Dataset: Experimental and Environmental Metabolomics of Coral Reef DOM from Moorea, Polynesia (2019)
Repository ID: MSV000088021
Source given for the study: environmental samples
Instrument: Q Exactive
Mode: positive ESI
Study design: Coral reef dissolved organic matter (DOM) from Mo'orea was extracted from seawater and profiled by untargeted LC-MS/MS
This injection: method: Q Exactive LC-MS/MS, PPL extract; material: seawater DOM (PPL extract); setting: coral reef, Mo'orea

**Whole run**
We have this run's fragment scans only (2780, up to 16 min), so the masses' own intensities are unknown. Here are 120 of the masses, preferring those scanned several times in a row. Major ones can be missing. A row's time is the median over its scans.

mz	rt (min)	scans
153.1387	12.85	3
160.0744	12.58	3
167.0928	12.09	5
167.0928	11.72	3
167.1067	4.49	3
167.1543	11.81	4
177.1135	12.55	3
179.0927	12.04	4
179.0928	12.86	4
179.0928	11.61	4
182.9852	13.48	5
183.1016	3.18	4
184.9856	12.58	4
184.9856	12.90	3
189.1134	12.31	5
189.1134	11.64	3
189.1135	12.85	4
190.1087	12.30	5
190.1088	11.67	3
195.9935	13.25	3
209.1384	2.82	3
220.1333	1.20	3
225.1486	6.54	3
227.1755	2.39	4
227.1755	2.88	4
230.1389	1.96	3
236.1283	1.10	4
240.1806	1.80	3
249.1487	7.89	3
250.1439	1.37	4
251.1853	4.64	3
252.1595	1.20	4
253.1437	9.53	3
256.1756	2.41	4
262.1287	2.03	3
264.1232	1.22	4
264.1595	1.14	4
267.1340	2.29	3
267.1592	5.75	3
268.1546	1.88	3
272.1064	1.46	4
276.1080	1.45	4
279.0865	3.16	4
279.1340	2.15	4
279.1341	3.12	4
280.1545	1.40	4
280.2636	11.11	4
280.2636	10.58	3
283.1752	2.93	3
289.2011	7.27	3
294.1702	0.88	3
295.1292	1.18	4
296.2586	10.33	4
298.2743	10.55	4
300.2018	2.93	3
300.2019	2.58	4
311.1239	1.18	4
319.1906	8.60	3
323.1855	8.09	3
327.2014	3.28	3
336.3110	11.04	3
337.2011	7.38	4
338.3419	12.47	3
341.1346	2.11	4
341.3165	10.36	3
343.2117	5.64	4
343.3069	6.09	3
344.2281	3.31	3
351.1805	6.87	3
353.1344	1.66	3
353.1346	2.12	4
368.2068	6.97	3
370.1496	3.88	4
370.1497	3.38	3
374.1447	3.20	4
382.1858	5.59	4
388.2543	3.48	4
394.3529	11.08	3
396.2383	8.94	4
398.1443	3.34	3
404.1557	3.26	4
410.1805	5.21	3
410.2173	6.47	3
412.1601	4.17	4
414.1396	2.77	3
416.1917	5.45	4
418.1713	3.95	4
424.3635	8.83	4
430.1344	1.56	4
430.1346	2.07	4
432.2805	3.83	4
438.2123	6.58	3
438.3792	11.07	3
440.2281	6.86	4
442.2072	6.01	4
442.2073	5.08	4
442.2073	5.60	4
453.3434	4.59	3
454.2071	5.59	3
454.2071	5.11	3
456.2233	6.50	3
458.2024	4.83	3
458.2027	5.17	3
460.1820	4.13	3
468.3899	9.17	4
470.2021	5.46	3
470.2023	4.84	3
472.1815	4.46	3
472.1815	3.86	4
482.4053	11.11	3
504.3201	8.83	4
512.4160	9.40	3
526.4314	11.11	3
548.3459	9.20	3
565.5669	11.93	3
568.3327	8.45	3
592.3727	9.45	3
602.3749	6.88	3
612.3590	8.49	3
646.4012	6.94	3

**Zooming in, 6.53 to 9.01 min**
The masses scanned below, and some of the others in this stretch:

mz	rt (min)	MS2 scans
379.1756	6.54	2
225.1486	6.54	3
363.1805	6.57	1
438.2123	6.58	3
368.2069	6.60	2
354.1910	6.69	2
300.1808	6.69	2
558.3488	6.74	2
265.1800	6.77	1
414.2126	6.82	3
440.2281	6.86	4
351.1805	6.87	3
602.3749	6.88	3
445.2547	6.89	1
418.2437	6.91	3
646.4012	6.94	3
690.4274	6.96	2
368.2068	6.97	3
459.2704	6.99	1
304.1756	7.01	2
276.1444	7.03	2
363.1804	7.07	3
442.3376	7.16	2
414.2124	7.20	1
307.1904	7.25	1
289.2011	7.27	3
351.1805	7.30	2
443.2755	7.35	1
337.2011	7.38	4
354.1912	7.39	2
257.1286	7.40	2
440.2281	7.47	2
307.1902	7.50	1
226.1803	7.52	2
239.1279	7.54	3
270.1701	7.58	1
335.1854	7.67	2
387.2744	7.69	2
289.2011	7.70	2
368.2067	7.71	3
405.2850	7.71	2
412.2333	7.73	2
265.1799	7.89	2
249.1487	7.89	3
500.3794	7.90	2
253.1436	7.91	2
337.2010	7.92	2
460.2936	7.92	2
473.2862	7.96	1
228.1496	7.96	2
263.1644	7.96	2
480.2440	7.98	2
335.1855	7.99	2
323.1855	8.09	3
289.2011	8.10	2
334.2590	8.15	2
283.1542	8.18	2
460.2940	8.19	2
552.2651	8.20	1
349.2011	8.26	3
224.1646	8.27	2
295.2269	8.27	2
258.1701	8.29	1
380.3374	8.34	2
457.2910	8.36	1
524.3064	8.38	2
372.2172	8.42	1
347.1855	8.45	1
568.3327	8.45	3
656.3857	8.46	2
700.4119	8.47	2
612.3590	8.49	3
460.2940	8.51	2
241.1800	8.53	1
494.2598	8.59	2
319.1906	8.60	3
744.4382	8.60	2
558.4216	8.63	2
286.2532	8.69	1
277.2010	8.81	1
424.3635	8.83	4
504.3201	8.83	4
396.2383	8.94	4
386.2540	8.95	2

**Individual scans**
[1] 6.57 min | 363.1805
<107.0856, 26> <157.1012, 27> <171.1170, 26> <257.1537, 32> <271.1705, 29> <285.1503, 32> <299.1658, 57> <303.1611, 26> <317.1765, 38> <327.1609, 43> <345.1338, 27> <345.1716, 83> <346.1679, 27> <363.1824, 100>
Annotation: Ion C20H27O6+, likely [M+H]+ of C20H26O6; structure open. Estimated probability 0.94.
Peak formulas, by exact mass: m/z 107.0856 C8H11+; m/z 157.1012 C12H13+; m/z 171.1170 C13H15+; m/z 257.1537 C17H21O2+; m/z 271.1705 C18H23O2+ (loss of C2H4O4); m/z 363.1824 C20H27O6+ (precursor)

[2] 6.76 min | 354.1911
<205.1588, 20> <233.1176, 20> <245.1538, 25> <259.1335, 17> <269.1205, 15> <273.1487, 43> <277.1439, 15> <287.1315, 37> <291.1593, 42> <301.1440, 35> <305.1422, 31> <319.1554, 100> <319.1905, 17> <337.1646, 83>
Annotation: Ion C18H28NO6+, likely [M+NH4]+ of C18H24O6; structure open. Estimated probability 0.95.
Peak formulas, by exact mass: m/z 205.1588 C14H21O+; m/z 233.1176 C14H17O3+; m/z 245.1538 C16H21O2+; m/z 259.1335 C16H19O3+; m/z 273.1487 C17H21O3+; m/z 277.1439 C16H21O4+ (loss of C2H7NO2); m/z 291.1593 C17H23O4+ (loss of CH5NO2); m/z 301.1440 C18H21O4+ (loss of 2 H2O + NH3); m/z 337.1646 C18H25O6+ (loss of NH3)

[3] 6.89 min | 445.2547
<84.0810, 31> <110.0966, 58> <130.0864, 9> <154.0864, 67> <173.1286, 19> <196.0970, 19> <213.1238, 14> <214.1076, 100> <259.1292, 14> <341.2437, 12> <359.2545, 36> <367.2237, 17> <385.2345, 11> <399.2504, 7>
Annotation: Ion C21H37N2O8+, likely [M+H]+ of C21H36N2O8; structure open. Estimated probability 0.95.
Peak formulas, by exact mass: m/z 84.0810 C5H10N+; m/z 110.0966 C7H12N+; m/z 130.0864 C6H12NO2+; m/z 154.0864 C8H12NO2+; m/z 173.1286 C8H17N2O2+; m/z 196.0970 C10H14NO3+; m/z 213.1238 C10H17N2O3+; m/z 214.1076 C10H16NO4+; m/z 259.1292 C11H19N2O5+; m/z 341.2437 C18H33N2O4+; m/z 359.2545 C18H35N2O5+ (loss of C3H2O3); m/z 367.2237 C19H31N2O5+ (loss of C2H6O3); m/z 385.2345 C19H33N2O6+ (loss of C2H4O2); m/z 399.2504 C20H35N2O6+ (loss of CH2O2)

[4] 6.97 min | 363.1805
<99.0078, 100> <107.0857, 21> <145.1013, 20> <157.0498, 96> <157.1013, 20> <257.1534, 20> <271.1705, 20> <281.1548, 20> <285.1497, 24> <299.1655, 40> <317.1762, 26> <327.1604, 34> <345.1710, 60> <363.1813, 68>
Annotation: Ion C20H27O6+, likely [M+H]+ of C20H26O6; structure open. Estimated probability 0.84.
Peak formulas, by exact mass: m/z 99.0078 C4H3O3+; m/z 107.0857 C8H11+; m/z 145.1013 C11H13+; m/z 157.0498 C7H9O4+; m/z 157.1013 C12H13+; m/z 257.1534 C17H21O2+; m/z 281.1548 C19H21O2+; m/z 285.1497 C18H21O3+ (loss of C2H6O3); m/z 327.1604 C20H23O4+ (loss of 2 H2O); m/z 345.1710 C20H25O5+ (loss of H2O); m/z 363.1813 C20H27O6+ (precursor)

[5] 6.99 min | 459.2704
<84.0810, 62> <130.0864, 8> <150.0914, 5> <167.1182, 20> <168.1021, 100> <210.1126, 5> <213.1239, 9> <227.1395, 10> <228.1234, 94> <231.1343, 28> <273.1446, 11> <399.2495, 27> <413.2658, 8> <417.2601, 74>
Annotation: Ion C22H39N2O8+, likely [M+H]+ of C22H38N2O8; structure open. Estimated probability 0.83.
Peak formulas, by exact mass: m/z 84.0810 C5H10N+; m/z 130.0864 C6H12NO2+; m/z 150.0914 C9H12NO+; m/z 167.1182 C9H15N2O+; m/z 168.1021 C9H14NO2+; m/z 210.1126 C11H16NO3+; m/z 213.1239 C10H17N2O3+; m/z 227.1395 C11H19N2O3+; m/z 228.1234 C11H18NO4+; m/z 231.1343 C10H19N2O4+; m/z 273.1446 C12H21N2O5+; m/z 399.2495 C20H35N2O6+ (loss of C2H4O2); m/z 413.2658 C21H37N2O6+ (loss of CH2O2); m/z 417.2601 C20H37N2O7+ (loss of C2H2O)

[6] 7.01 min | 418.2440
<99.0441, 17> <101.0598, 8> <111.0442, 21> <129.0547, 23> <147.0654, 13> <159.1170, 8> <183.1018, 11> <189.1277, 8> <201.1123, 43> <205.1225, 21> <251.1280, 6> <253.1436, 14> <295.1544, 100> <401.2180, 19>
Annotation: Composition C20H36NO8+; not identified further. Estimated probability 0.98.
Peak formulas, by exact mass: m/z 99.0441 C5H7O2+; m/z 101.0598 C5H9O2+; m/z 111.0442 C6H7O2+; m/z 129.0547 C6H9O3+; m/z 147.0654 C6H11O4+; m/z 159.1170 C12H15+; m/z 183.1018 C10H15O3+; m/z 189.1277 C13H17O+; m/z 201.1123 C10H17O4+; m/z 205.1225 C13H17O2+; m/z 253.1436 C14H21O4+; m/z 401.2180 C20H33O8+ (loss of NH3)

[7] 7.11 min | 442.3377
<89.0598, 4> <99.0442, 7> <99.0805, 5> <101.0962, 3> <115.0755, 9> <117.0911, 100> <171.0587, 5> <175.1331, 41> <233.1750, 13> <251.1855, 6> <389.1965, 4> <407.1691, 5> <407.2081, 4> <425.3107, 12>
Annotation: [M+NH4]+ of C21H44O8, probably PPG (7), CC(O)COC(C)COC(C)COC(C)COC(C)COC(C)COC(C)CO. Estimated probability 0.73.
Peak formulas, by exact mass: m/z 99.0442 C5H7O2+; m/z 99.0805 C6H11O+; m/z 115.0755 C6H11O2+; m/z 117.0911 C6H13O2+; m/z 175.1331 C9H19O3+; m/z 233.1750 C12H25O4+; m/z 251.1855 C12H27O5+; m/z 425.3107 C21H45O8+ (loss of NH3)
Possible structures for C21H44O8 [M+NH4]+ (probability): PPG (7), CC(O)COC(C)COC(C)COC(C)COC(C)COC(C)COC(C)CO, p=0.73; CC(O)COCC(C)OCC(C)OCC(C)OCC(C)OCC(C)OCC(C)O, p=0.04; other, p=0.23

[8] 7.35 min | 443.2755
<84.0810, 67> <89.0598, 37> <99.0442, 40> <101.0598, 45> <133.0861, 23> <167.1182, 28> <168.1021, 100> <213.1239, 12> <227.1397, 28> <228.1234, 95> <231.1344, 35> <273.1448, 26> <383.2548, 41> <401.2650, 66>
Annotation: Ion C22H39N2O7+, likely [M+H]+ of C22H38N2O7; structure open. Estimated probability 0.85. Class: Carboxylic acids and derivatives.
Peak formulas, by exact mass: m/z 84.0810 C5H10N+; m/z 89.0598 C4H9O2+; m/z 99.0442 C5H7O2+; m/z 101.0598 C5H9O2+; m/z 133.0861 C6H13O3+; m/z 167.1182 C9H15N2O+; m/z 168.1021 C9H14NO2+; m/z 213.1239 C10H17N2O3+; m/z 227.1397 C11H19N2O3+; m/z 228.1234 C11H18NO4+; m/z 231.1344 C10H19N2O4+; m/z 273.1448 C12H21N2O5+; m/z 383.2548 C20H35N2O5+ (loss of C2H4O2); m/z 401.2650 C20H37N2O6+ (loss of C2H2O)

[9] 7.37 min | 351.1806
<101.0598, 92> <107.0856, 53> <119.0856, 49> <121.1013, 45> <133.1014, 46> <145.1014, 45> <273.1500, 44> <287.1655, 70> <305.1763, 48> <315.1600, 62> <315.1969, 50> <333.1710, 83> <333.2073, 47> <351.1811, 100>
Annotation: Ion C19H27O6+, likely [M+H]+ of C19H26O6; structure open. Estimated probability 0.88.
Peak formulas, by exact mass: m/z 101.0598 C5H9O2+; m/z 107.0856 C8H11+; m/z 119.0856 C9H11+; m/z 121.1013 C9H13+; m/z 133.1014 C10H13+; m/z 145.1014 C11H13+; m/z 315.1600 C19H23O4+ (loss of 2 H2O); m/z 333.1710 C19H25O5+ (loss of H2O); m/z 351.1811 C19H27O6+ (precursor)

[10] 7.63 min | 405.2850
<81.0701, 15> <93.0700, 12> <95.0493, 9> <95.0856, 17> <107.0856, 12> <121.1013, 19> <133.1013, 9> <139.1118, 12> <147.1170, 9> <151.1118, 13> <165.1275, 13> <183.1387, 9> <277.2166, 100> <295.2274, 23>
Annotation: A weak lead: MG 18:1;O3, C21H40O7, [M+H]+. Estimated probability 0.53.
Peak formulas, by exact mass: m/z 81.0701 C6H9+; m/z 93.0700 C7H9+; m/z 95.0493 C6H7O+; m/z 95.0856 C7H11+; m/z 107.0856 C8H11+; m/z 121.1013 C9H13+; m/z 133.1013 C10H13+; m/z 139.1118 C9H15O+; m/z 147.1170 C11H15+; m/z 151.1118 C10H15O+; m/z 165.1275 C11H17O+; m/z 183.1387 C11H19O2+; m/z 277.2166 C18H29O2+; m/z 295.2274 C18H31O3+

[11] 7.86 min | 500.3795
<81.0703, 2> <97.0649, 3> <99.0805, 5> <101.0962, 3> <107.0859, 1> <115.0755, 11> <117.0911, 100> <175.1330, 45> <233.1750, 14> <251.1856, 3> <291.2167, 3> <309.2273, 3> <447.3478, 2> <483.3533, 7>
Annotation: [M+NH4]+ of C24H50O9, probably PPG (8), CC(O)COC(C)COC(C)COC(C)COC(C)COC(C)COC(C)COC(C)CO. Estimated probability 0.77.
Peak formulas, by exact mass: m/z 99.0805 C6H11O+; m/z 115.0755 C6H11O2+; m/z 117.0911 C6H13O2+; m/z 175.1330 C9H19O3+; m/z 233.1750 C12H25O4+; m/z 483.3533 C24H51O9+ (loss of NH3)
Possible structures for C24H50O9 [M+NH4]+ (probability): PPG (8), CC(O)COC(C)COC(C)COC(C)COC(C)COC(C)COC(C)COC(C)CO, p=0.77; OCCCOCCCOCCCOCCCOCCCOCCCOCCCOCCCO, p=0.05; CC(O)COC(C)COC(C)COC(C)COCC(C)OCC(C)OCC(C)OCC(C)O, p=0.04; other, p=0.14

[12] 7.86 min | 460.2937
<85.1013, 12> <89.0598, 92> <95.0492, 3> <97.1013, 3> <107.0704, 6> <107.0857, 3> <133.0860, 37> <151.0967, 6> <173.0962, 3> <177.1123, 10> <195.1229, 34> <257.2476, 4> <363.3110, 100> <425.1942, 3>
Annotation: [M+NH4]+ of C20H42O8S; probably CCCCCCCCCCCCOCCOCCOCCOCCOS(=O)(=O)O or a near isomer. Estimated probability 0.74. Class: Organic sulfuric acids and derivatives.
Peak formulas, by exact mass: m/z 85.1013 C6H13+; m/z 89.0598 C4H9O2+; m/z 107.0704 C4H11O3+; m/z 133.0860 C6H13O3+; m/z 151.0967 C6H15O4+; m/z 177.1123 C8H17O4+; m/z 195.1229 C8H19O5+; m/z 257.2476 C16H33O2+; m/z 363.3110 C20H43O5+ (loss of H3NO3S)

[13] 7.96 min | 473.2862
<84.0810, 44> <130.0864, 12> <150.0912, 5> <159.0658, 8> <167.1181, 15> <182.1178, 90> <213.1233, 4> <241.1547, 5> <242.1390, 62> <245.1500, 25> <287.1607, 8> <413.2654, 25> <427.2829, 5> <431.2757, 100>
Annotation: Tentative composition C23H41N2O8+. Estimated probability 0.84.
Peak formulas, by exact mass: m/z 84.0810 C5H10N+; m/z 130.0864 C6H12NO2+; m/z 150.0912 C9H12NO+; m/z 159.0658 C7H11O4+; m/z 167.1181 C9H15N2O+; m/z 182.1178 C10H16NO2+; m/z 213.1233 C10H17N2O3+; m/z 241.1547 C12H21N2O3+; m/z 242.1390 C12H20NO4+; m/z 245.1500 C11H21N2O4+; m/z 287.1607 C13H23N2O5+; m/z 413.2654 C21H37N2O6+ (loss of C2H4O2); m/z 431.2757 C21H39N2O7+ (loss of C2H2O)

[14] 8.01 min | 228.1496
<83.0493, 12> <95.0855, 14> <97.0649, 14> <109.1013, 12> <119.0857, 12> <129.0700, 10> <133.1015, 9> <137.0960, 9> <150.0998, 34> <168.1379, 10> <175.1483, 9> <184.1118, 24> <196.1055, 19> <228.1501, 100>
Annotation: Tentative composition C14H18N3+. This scan alone may not settle the call.

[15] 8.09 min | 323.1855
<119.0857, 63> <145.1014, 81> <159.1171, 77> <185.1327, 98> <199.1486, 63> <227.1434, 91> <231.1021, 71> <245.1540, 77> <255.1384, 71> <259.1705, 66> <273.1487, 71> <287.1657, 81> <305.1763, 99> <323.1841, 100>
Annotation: Ion C18H27O5+, likely [M+H]+ of C18H26O5; structure open. Estimated probability 0.87.
Peak formulas, by exact mass: m/z 119.0857 C9H11+; m/z 145.1014 C11H13+; m/z 159.1171 C12H15+; m/z 185.1327 C14H17+; m/z 199.1486 C15H19+; m/z 227.1434 C16H19O+; m/z 245.1540 C16H21O2+ (loss of C2H6O3); m/z 255.1384 C17H19O2+; m/z 273.1487 C17H21O3+; m/z 323.1841 C18H27O5+ (precursor)

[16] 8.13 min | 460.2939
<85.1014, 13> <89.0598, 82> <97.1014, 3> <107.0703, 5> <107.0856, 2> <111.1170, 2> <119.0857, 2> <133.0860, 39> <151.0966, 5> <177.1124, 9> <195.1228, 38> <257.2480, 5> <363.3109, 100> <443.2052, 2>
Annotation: [M+NH4]+ of C20H42O8S; probably CCCCCCCCCCCCOCCOCCOCCOCCOS(=O)(=O)O or a near isomer. Estimated probability 0.75.
Peak formulas, by exact mass: m/z 85.1014 C6H13+; m/z 89.0598 C4H9O2+; m/z 107.0703 C4H11O3+; m/z 133.0860 C6H13O3+; m/z 151.0966 C6H15O4+; m/z 177.1124 C8H17O4+; m/z 195.1228 C8H19O5+; m/z 257.2480 C16H33O2+; m/z 363.3109 C20H43O5+ (loss of H3NO3S)

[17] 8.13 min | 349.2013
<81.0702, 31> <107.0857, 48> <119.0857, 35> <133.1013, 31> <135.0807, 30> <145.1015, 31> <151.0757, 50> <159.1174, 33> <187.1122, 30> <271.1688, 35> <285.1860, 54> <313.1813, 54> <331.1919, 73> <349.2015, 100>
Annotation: Ion C20H29O5+, likely [M+H]+ of C20H28O5; structure open. Estimated probability 0.89.
Peak formulas, by exact mass: m/z 81.0702 C6H9+; m/z 107.0857 C8H11+; m/z 119.0857 C9H11+; m/z 133.1013 C10H13+; m/z 135.0807 C9H11O+; m/z 145.1015 C11H13+; m/z 151.0757 C9H11O2+; m/z 159.1174 C12H15+; m/z 187.1122 C13H15O+; m/z 271.1688 C18H23O2+ (loss of C2H6O3); m/z 285.1860 C19H25O2+ (loss of CH2O2 + H2O); m/z 349.2015 C20H29O5+ (precursor)

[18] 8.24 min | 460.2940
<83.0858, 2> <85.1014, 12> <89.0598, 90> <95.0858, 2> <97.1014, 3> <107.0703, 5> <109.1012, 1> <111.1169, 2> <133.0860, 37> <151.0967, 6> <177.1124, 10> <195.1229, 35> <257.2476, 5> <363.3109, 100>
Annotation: [M+NH4]+ of C20H42O8S; probably CCCCCCCCCCCCOCCOCCOCCOCCOS(=O)(=O)O or a near isomer. Estimated probability 0.75.
Peak formulas, by exact mass: m/z 85.1014 C6H13+; m/z 89.0598 C4H9O2+; m/z 107.0703 C4H11O3+; m/z 133.0860 C6H13O3+; m/z 151.0967 C6H15O4+; m/z 177.1124 C8H17O4+; m/z 195.1229 C8H19O5+; m/z 257.2476 C16H33O2+; m/z 363.3109 C20H43O5+ (loss of H3NO3S)

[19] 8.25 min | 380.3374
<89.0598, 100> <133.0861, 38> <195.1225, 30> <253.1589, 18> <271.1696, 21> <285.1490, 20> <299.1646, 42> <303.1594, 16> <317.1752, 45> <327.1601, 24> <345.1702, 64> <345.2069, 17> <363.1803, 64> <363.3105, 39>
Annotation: [M+NH4]+ of C20H42O5; probably 3,6,9,12-Tetraoxatetracosan-1-ol, CCCCCCCCCCCCOCCOCCOCCOCCO or a near isomer. Much of the strong signal is not assigned to this ion.

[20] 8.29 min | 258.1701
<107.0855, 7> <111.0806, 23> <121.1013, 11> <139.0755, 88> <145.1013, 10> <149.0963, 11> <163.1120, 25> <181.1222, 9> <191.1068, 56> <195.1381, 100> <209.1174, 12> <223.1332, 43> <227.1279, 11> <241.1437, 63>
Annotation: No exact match. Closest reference: 3-[4-methyl-1-(2-methylpropanoyl)-3-oxocyclohexyl]butanoic acid, CC(C)C(=O)C1(C(C)CC(=O)O)CCC(C)C(=O)C1 ([M+NH4]+ 286.2013), shifted by -28.0313 (-C2H4). So [M+NH4]+ of C13H20O4. The formula is firmer than the structure.
Peak formulas, by exact mass: m/z 107.0855 C8H11+; m/z 111.0806 C7H11O+; m/z 121.1013 C9H13+; m/z 139.0755 C8H11O2+; m/z 145.1013 C11H13+; m/z 149.0963 C10H13O+; m/z 163.1120 C11H15O+; m/z 181.1222 C11H17O2+ (loss of C2H7NO2); m/z 191.1068 C12H15O2+; m/z 195.1381 C12H19O2+ (loss of CH5NO2); m/z 209.1174 C12H17O3+; m/z 223.1332 C13H19O3+ (loss of H2O + NH3); m/z 241.1437 C13H21O4+ (loss of NH3)

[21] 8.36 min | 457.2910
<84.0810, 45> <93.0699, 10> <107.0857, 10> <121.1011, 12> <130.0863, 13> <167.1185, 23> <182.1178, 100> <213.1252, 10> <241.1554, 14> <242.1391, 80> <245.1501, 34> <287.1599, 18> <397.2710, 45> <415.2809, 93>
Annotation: Ion C23H41N2O7+, likely [M+H]+ of C23H40N2O7; structure open. Estimated probability 0.80.
Peak formulas, by exact mass: m/z 84.0810 C5H10N+; m/z 93.0699 C7H9+; m/z 107.0857 C8H11+; m/z 121.1011 C9H13+; m/z 130.0863 C6H12NO2+; m/z 167.1185 C9H15N2O+; m/z 182.1178 C10H16NO2+; m/z 241.1554 C12H21N2O3+; m/z 242.1391 C12H20NO4+; m/z 245.1501 C11H21N2O4+; m/z 287.1599 C13H23N2O5+; m/z 397.2710 C21H37N2O5+ (loss of C2H4O2); m/z 415.2809 C21H39N2O6+ (loss of C2H2O)

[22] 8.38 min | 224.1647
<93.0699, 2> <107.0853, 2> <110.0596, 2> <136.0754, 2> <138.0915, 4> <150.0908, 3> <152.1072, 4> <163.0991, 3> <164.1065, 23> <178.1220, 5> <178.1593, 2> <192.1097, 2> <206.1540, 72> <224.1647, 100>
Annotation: Ion C13H22NO2+, likely [M+H]+ of C13H21NO2; structure open. Estimated probability 0.84.
Peak formulas, by exact mass: m/z 138.0915 C8H12NO+ (loss of C5H10O); m/z 150.0908 C9H12NO+ (loss of C4H10O); m/z 152.1072 C9H14NO+ (loss of C4H8O); m/z 164.1065 C10H14NO+ (loss of C3H8O); m/z 178.1220 C11H16NO+ (loss of C2H6O); m/z 206.1540 C13H20NO+ (loss of H2O); m/z 224.1647 C13H22NO2+ (precursor)

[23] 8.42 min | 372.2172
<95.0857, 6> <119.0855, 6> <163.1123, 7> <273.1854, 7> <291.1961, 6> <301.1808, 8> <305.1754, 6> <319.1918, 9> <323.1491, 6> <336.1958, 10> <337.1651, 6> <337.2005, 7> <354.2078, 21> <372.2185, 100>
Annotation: Composition C22H30NO4+; not identified further. Estimated probability 1.00.
Peak formulas, by exact mass: m/z 95.0857 C7H11+; m/z 119.0855 C9H11+; m/z 163.1123 C11H15O+; m/z 273.1854 C18H25O2+ (loss of C4H5NO2); m/z 291.1961 C18H27O3+ (loss of C4H3NO); m/z 301.1808 C19H25O3+ (loss of C3H5NO); m/z 305.1754 C18H25O4+ (loss of C4H5N); m/z 336.1958 C22H26NO2+ (loss of 2 H2O); m/z 354.2078 C22H28NO3+ (loss of H2O); m/z 372.2185 C22H30NO4+ (precursor)

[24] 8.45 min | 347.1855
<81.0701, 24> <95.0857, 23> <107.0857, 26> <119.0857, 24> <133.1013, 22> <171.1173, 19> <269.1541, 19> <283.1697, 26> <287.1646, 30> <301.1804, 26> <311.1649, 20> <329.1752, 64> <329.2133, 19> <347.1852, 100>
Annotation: Composition C20H27O5+; not identified further. This scan alone may not settle the call. Estimated probability 0.98.
Peak formulas, by exact mass: m/z 81.0701 C6H9+; m/z 95.0857 C7H11+; m/z 107.0857 C8H11+; m/z 119.0857 C9H11+; m/z 133.1013 C10H13+; m/z 171.1173 C13H15+; m/z 269.1541 C18H21O2+ (loss of C2H6O3); m/z 283.1697 C19H23O2+ (loss of CH2O2 + H2O); m/z 287.1646 C18H23O3+ (loss of C2H4O2); m/z 301.1804 C19H25O3+ (loss of CH2O2); m/z 311.1649 C20H23O3+ (loss of 2 H2O); m/z 329.1752 C20H25O4+ (loss of H2O); m/z 347.1852 C20H27O5+ (precursor)

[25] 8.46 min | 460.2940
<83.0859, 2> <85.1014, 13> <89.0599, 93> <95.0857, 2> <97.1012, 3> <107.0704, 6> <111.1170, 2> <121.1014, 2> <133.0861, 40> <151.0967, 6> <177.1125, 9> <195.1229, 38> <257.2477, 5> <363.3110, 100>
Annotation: [M+NH4]+ of C20H42O8S; probably CCCCCCCCCCCCOCCOCCOCCOCCOS(=O)(=O)O or a near isomer. Estimated probability 0.75.
Peak formulas, by exact mass: m/z 85.1014 C6H13+; m/z 89.0599 C4H9O2+; m/z 107.0704 C4H11O3+; m/z 133.0861 C6H13O3+; m/z 151.0967 C6H15O4+; m/z 177.1125 C8H17O4+; m/z 195.1229 C8H19O5+; m/z 257.2477 C16H33O2+; m/z 363.3110 C20H43O5+ (loss of H3NO3S)

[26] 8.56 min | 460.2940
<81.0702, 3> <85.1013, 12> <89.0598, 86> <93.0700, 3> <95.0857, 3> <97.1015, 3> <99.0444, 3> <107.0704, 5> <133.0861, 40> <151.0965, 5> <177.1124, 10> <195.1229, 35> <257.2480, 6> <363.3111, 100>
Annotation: [M+NH4]+ of C20H42O8S; probably CCCCCCCCCCCCOCCOCCOCCOCCOS(=O)(=O)O or a near isomer. Estimated probability 0.74.
Peak formulas, by exact mass: m/z 85.1013 C6H13+; m/z 89.0598 C4H9O2+; m/z 107.0704 C4H11O3+; m/z 133.0861 C6H13O3+; m/z 151.0965 C6H15O4+; m/z 177.1124 C8H17O4+; m/z 195.1229 C8H19O5+; m/z 257.2480 C16H33O2+; m/z 363.3111 C20H43O5+ (loss of H3NO3S)

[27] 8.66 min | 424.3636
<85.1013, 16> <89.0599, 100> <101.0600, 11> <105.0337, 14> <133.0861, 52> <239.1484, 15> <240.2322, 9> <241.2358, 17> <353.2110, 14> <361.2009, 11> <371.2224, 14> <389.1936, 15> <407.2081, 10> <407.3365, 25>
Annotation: [M+NH4]+ of C22H46O6; a weak lead is Laureth-5, CCCCCCCCCCCCOCCOCCOCCOCCOCCO or something close to it. Estimated probability 0.69. Class: Organooxygen compounds.
Peak formulas, by exact mass: m/z 85.1013 C6H13+; m/z 101.0600 C5H9O2+; m/z 105.0337 C7H5O+; m/z 239.1484 C10H23O6+; m/z 407.3365 C22H47O6+ (loss of NH3)
Possible structures for C22H46O6 [M+NH4]+ (probability): Laureth-5, CCCCCCCCCCCCOCCOCCOCCOCCOCCO, p=0.43; CCCCCCCCCCCCC(O)COCCOCCOCCOCCO, p=0.04; other, p=0.53

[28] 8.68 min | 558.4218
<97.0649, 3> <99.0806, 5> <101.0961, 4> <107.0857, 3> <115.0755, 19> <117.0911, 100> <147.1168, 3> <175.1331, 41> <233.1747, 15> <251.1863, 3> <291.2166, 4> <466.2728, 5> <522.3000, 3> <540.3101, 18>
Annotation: [M+NH4]+ of C27H56O10; probably PPG (9), CC(O)COC(C)COC(C)COC(C)COC(C)COC(C)COC(C)COC(C)COC(C)CO or a near isomer. Estimated probability 0.82.
Peak formulas, by exact mass: m/z 99.0806 C6H11O+; m/z 115.0755 C6H11O2+; m/z 117.0911 C6H13O2+; m/z 175.1331 C9H19O3+; m/z 233.1747 C12H25O4+; m/z 291.2166 C15H31O5+
Possible structures for C27H56O10 [M+NH4]+ (probability): PPG (9), CC(O)COC(C)COC(C)COC(C)COC(C)COC(C)COC(C)COC(C)COC(C)CO, p=0.37; other, p=0.63

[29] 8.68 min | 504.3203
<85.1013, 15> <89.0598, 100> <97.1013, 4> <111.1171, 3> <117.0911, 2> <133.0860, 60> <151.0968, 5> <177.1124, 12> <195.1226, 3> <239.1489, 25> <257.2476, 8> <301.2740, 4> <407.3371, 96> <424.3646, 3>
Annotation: [M+NH4]+ of C22H46O9S; probably C12-alkyl-5-ethoxy-sulfate, CCCCCCCCCCCCOCCOCCOCCOCCOCCOS(=O)(=O)O or a near isomer. Estimated probability 0.74.
Peak formulas, by exact mass: m/z 85.1013 C6H13+; m/z 89.0598 C4H9O2+; m/z 133.0860 C6H13O3+; m/z 151.0968 C6H15O4+; m/z 177.1124 C8H17O4+; m/z 239.1489 C10H23O6+; m/z 257.2476 C16H33O2+; m/z 301.2740 C18H37O3+; m/z 407.3371 C22H47O6+ (loss of H3NO3S)

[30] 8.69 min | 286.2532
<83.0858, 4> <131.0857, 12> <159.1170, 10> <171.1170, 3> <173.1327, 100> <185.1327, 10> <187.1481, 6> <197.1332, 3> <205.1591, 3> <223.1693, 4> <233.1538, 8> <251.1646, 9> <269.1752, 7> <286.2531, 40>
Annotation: Composition C20H32N+; not identified further. Estimated probability 1.00.
Peak formulas, by exact mass: m/z 131.0857 C10H11+; m/z 159.1170 C12H15+; m/z 173.1327 C13H17+; m/z 185.1327 C14H17+; m/z 187.1481 C14H19+ (loss of C6H13N); m/z 286.2531 C20H32N+ (precursor)

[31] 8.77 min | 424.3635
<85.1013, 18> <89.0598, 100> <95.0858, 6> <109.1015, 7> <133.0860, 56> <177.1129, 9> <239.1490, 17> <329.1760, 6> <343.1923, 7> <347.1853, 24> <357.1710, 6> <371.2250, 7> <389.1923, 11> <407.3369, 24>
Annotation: [M+NH4]+ of C22H46O6; probably Laureth-5, CCCCCCCCCCCCOCCOCCOCCOCCOCCO or a near isomer. Estimated probability 0.72.
Peak formulas, by exact mass: m/z 85.1013 C6H13+; m/z 95.0858 C7H11+; m/z 109.1015 C8H13+; m/z 239.1490 C10H23O6+; m/z 407.3369 C22H47O6+ (loss of NH3)
Possible structures for C22H46O6 [M+NH4]+ (probability): Laureth-5, CCCCCCCCCCCCOCCOCCOCCOCCOCCO, p=0.43; other, p=0.57

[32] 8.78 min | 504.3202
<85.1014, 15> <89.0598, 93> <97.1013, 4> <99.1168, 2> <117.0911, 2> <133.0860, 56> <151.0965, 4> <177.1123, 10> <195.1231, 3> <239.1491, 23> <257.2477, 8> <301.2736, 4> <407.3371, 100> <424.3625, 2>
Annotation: [M+NH4]+ of C22H46O9S; probably C12-alkyl-5-ethoxy-sulfate, CCCCCCCCCCCCOCCOCCOCCOCCOCCOS(=O)(=O)O or a near isomer. Estimated probability 0.74.
Peak formulas, by exact mass: m/z 85.1014 C6H13+; m/z 89.0598 C4H9O2+; m/z 97.1013 C7H13+; m/z 133.0860 C6H13O3+; m/z 151.0965 C6H15O4+; m/z 177.1123 C8H17O4+; m/z 239.1491 C10H23O6+; m/z 257.2477 C16H33O2+; m/z 407.3371 C22H47O6+ (loss of H3NO3S)

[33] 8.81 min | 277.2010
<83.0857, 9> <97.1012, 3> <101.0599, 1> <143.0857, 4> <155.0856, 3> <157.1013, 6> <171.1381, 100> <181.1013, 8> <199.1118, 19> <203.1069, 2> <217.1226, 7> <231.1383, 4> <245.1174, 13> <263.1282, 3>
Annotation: Ion C14H29O5+, likely [M+H]+ of C14H28O5; structure open. Estimated probability 0.98.
Peak formulas, by exact mass: m/z 83.0857 C6H11+; m/z 171.1381 C10H19O2+

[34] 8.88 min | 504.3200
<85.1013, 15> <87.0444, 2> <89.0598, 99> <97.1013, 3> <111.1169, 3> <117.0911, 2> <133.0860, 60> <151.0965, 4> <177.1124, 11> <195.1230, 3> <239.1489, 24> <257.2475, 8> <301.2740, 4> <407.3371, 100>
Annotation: [M+NH4]+ of C22H46O9S; probably C12-alkyl-5-ethoxy-sulfate, CCCCCCCCCCCCOCCOCCOCCOCCOCCOS(=O)(=O)O or a near isomer. Estimated probability 0.74.
Peak formulas, by exact mass: m/z 85.1013 C6H13+; m/z 89.0598 C4H9O2+; m/z 133.0860 C6H13O3+; m/z 177.1124 C8H17O4+; m/z 239.1489 C10H23O6+; m/z 257.2475 C16H33O2+; m/z 301.2740 C18H37O3+; m/z 407.3371 C22H47O6+ (loss of H3NO3S)

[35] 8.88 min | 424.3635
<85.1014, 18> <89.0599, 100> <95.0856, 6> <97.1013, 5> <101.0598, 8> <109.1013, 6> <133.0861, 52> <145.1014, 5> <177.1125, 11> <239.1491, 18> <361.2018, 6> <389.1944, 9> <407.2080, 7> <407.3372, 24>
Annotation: [M+NH4]+ of C22H46O6; probably Laureth-5, CCCCCCCCCCCCOCCOCCOCCOCCOCCO or a near isomer. Estimated probability 0.76. Class: Organooxygen compounds.
Peak formulas, by exact mass: m/z 85.1014 C6H13+; m/z 95.0856 C7H11+; m/z 97.1013 C7H13+; m/z 101.0598 C5H9O2+; m/z 109.1013 C8H13+; m/z 145.1014 C11H13+; m/z 239.1491 C10H23O6+; m/z 407.3372 C22H47O6+ (loss of NH3)

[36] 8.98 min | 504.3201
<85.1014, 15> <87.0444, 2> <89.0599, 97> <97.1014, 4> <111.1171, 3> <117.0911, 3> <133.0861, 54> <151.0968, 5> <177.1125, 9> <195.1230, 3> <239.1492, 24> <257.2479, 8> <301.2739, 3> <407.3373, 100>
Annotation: [M+NH4]+ of C22H46O9S; probably C12-alkyl-5-ethoxy-sulfate, CCCCCCCCCCCCOCCOCCOCCOCCOCCOS(=O)(=O)O or a near isomer. Estimated probability 0.74.
Peak formulas, by exact mass: m/z 85.1014 C6H13+; m/z 89.0599 C4H9O2+; m/z 97.1014 C7H13+; m/z 133.0861 C6H13O3+; m/z 151.0968 C6H15O4+; m/z 177.1125 C8H17O4+; m/z 239.1492 C10H23O6+; m/z 257.2479 C16H33O2+; m/z 407.3373 C22H47O6+ (loss of H3NO3S)

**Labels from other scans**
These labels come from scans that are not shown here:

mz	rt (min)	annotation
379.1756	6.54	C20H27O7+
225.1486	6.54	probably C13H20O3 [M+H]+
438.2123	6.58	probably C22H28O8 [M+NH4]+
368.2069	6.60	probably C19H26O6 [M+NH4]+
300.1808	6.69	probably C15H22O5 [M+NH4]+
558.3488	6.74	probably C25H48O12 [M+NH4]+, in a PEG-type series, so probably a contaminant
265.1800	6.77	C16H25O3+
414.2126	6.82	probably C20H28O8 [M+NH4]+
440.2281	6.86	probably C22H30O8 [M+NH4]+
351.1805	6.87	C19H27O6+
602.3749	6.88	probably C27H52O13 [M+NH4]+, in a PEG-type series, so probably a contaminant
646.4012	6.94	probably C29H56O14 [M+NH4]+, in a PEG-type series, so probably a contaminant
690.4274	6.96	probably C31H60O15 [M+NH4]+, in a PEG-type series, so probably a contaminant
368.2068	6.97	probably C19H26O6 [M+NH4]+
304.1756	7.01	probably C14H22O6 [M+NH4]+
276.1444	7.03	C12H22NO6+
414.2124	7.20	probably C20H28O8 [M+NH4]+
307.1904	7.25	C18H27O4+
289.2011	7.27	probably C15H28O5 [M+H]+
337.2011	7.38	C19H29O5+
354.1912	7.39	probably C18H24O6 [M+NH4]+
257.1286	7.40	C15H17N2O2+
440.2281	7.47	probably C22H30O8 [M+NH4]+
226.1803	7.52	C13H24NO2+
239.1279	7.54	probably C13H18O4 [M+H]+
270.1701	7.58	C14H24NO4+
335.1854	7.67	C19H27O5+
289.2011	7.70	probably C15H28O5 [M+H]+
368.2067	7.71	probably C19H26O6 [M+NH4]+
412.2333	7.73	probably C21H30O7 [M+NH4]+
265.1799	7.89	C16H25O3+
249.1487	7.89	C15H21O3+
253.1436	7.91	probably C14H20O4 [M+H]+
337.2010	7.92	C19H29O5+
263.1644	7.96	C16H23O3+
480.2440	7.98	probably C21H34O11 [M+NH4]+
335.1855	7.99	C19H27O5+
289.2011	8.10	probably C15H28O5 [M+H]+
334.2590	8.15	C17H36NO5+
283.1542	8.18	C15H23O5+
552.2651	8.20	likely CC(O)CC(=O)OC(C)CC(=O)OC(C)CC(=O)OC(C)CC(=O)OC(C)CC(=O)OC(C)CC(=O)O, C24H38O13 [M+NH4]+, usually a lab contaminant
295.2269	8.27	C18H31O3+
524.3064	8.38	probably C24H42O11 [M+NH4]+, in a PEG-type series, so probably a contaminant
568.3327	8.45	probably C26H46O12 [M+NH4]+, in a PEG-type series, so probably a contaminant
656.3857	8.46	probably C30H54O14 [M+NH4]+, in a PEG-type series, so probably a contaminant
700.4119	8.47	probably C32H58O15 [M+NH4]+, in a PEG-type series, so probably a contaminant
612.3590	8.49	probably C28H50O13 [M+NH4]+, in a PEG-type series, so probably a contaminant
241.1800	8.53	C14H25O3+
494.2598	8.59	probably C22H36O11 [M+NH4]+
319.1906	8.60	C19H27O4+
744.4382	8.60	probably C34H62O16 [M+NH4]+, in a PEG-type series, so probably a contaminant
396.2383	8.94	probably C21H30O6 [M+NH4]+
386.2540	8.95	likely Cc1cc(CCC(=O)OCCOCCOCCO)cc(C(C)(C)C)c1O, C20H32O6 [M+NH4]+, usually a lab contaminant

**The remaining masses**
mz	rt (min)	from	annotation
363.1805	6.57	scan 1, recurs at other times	probably C20H26O6 [M+H]+ (perhaps background, or a peak's tail)
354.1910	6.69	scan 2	probably C18H24O6 [M+NH4]+
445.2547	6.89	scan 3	probably C21H36N2O8 [M+H]+
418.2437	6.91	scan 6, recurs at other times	C20H36NO8+ (perhaps background, or a peak's tail)
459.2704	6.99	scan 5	probably C22H38N2O8 [M+H]+
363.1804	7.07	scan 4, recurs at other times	probably C20H26O6 [M+H]+ (perhaps background, or a peak's tail)
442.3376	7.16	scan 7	likely PPG (7), C21H44O8 [M+NH4]+, usually a lab contaminant
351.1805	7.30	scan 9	probably C19H26O6 [M+H]+
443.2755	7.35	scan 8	probably C22H38N2O7 [M+H]+
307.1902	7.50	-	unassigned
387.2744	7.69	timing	probably [M+H-H2O]+ of the molecule that gives 405.2850 (tentatively MG 18:1;O3)
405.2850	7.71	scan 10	tentatively MG 18:1;O3, C21H40O7 [M+H]+
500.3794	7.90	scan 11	likely PPG (8), C24H50O9 [M+NH4]+, usually a lab contaminant
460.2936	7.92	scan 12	likely CCCCCCCCCCCCOCCOCCOCCOCCOS(=O)(=O)O or an isomer, C20H42O8S [M+NH4]+, usually a lab contaminant
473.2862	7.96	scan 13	tentatively C23H41N2O8+
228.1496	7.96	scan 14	tentatively C14H18N3+
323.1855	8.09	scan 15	probably C18H26O5 [M+H]+
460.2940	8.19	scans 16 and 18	likely CCCCCCCCCCCCOCCOCCOCCOCCOS(=O)(=O)O or an isomer, C20H42O8S [M+NH4]+, usually a lab contaminant
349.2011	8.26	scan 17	probably C20H28O5 [M+H]+
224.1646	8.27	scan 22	probably C13H21NO2 [M+H]+
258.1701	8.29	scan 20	probably C13H20O4 [M+NH4]+
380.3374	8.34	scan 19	likely 3,6,9,12-Tetraoxatetracosan-1-ol or an isomer, C20H42O5 [M+NH4]+ (the spectrum may be mixed), usually a lab contaminant
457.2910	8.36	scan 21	probably C23H40N2O7 [M+H]+
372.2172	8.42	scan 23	C22H30NO4+
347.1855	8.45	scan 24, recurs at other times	probably C20H27O5+ (perhaps background, or a peak's tail)
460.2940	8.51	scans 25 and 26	likely CCCCCCCCCCCCOCCOCCOCCOCCOS(=O)(=O)O or an isomer, C20H42O8S [M+NH4]+, usually a lab contaminant
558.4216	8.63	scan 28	likely PPG (9) or an isomer, C27H56O10 [M+NH4]+, usually a lab contaminant
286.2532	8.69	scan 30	C20H32N+
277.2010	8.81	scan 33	probably C14H28O5 [M+H]+
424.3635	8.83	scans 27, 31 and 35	likely Laureth-5 or an isomer, C22H46O6 [M+NH4]+, usually a lab contaminant
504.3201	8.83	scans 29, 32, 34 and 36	likely C12-alkyl-5-ethoxy-sulfate or an isomer, C22H46O9S [M+NH4]+, usually a lab contaminant

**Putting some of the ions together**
- At 7.71 min, 2 masses probably come from one molecule, tentatively MG 18:1;O3 (C21H40O7): 405.2850 [M+H]+ and 387.2744 [M+H-H2O]+.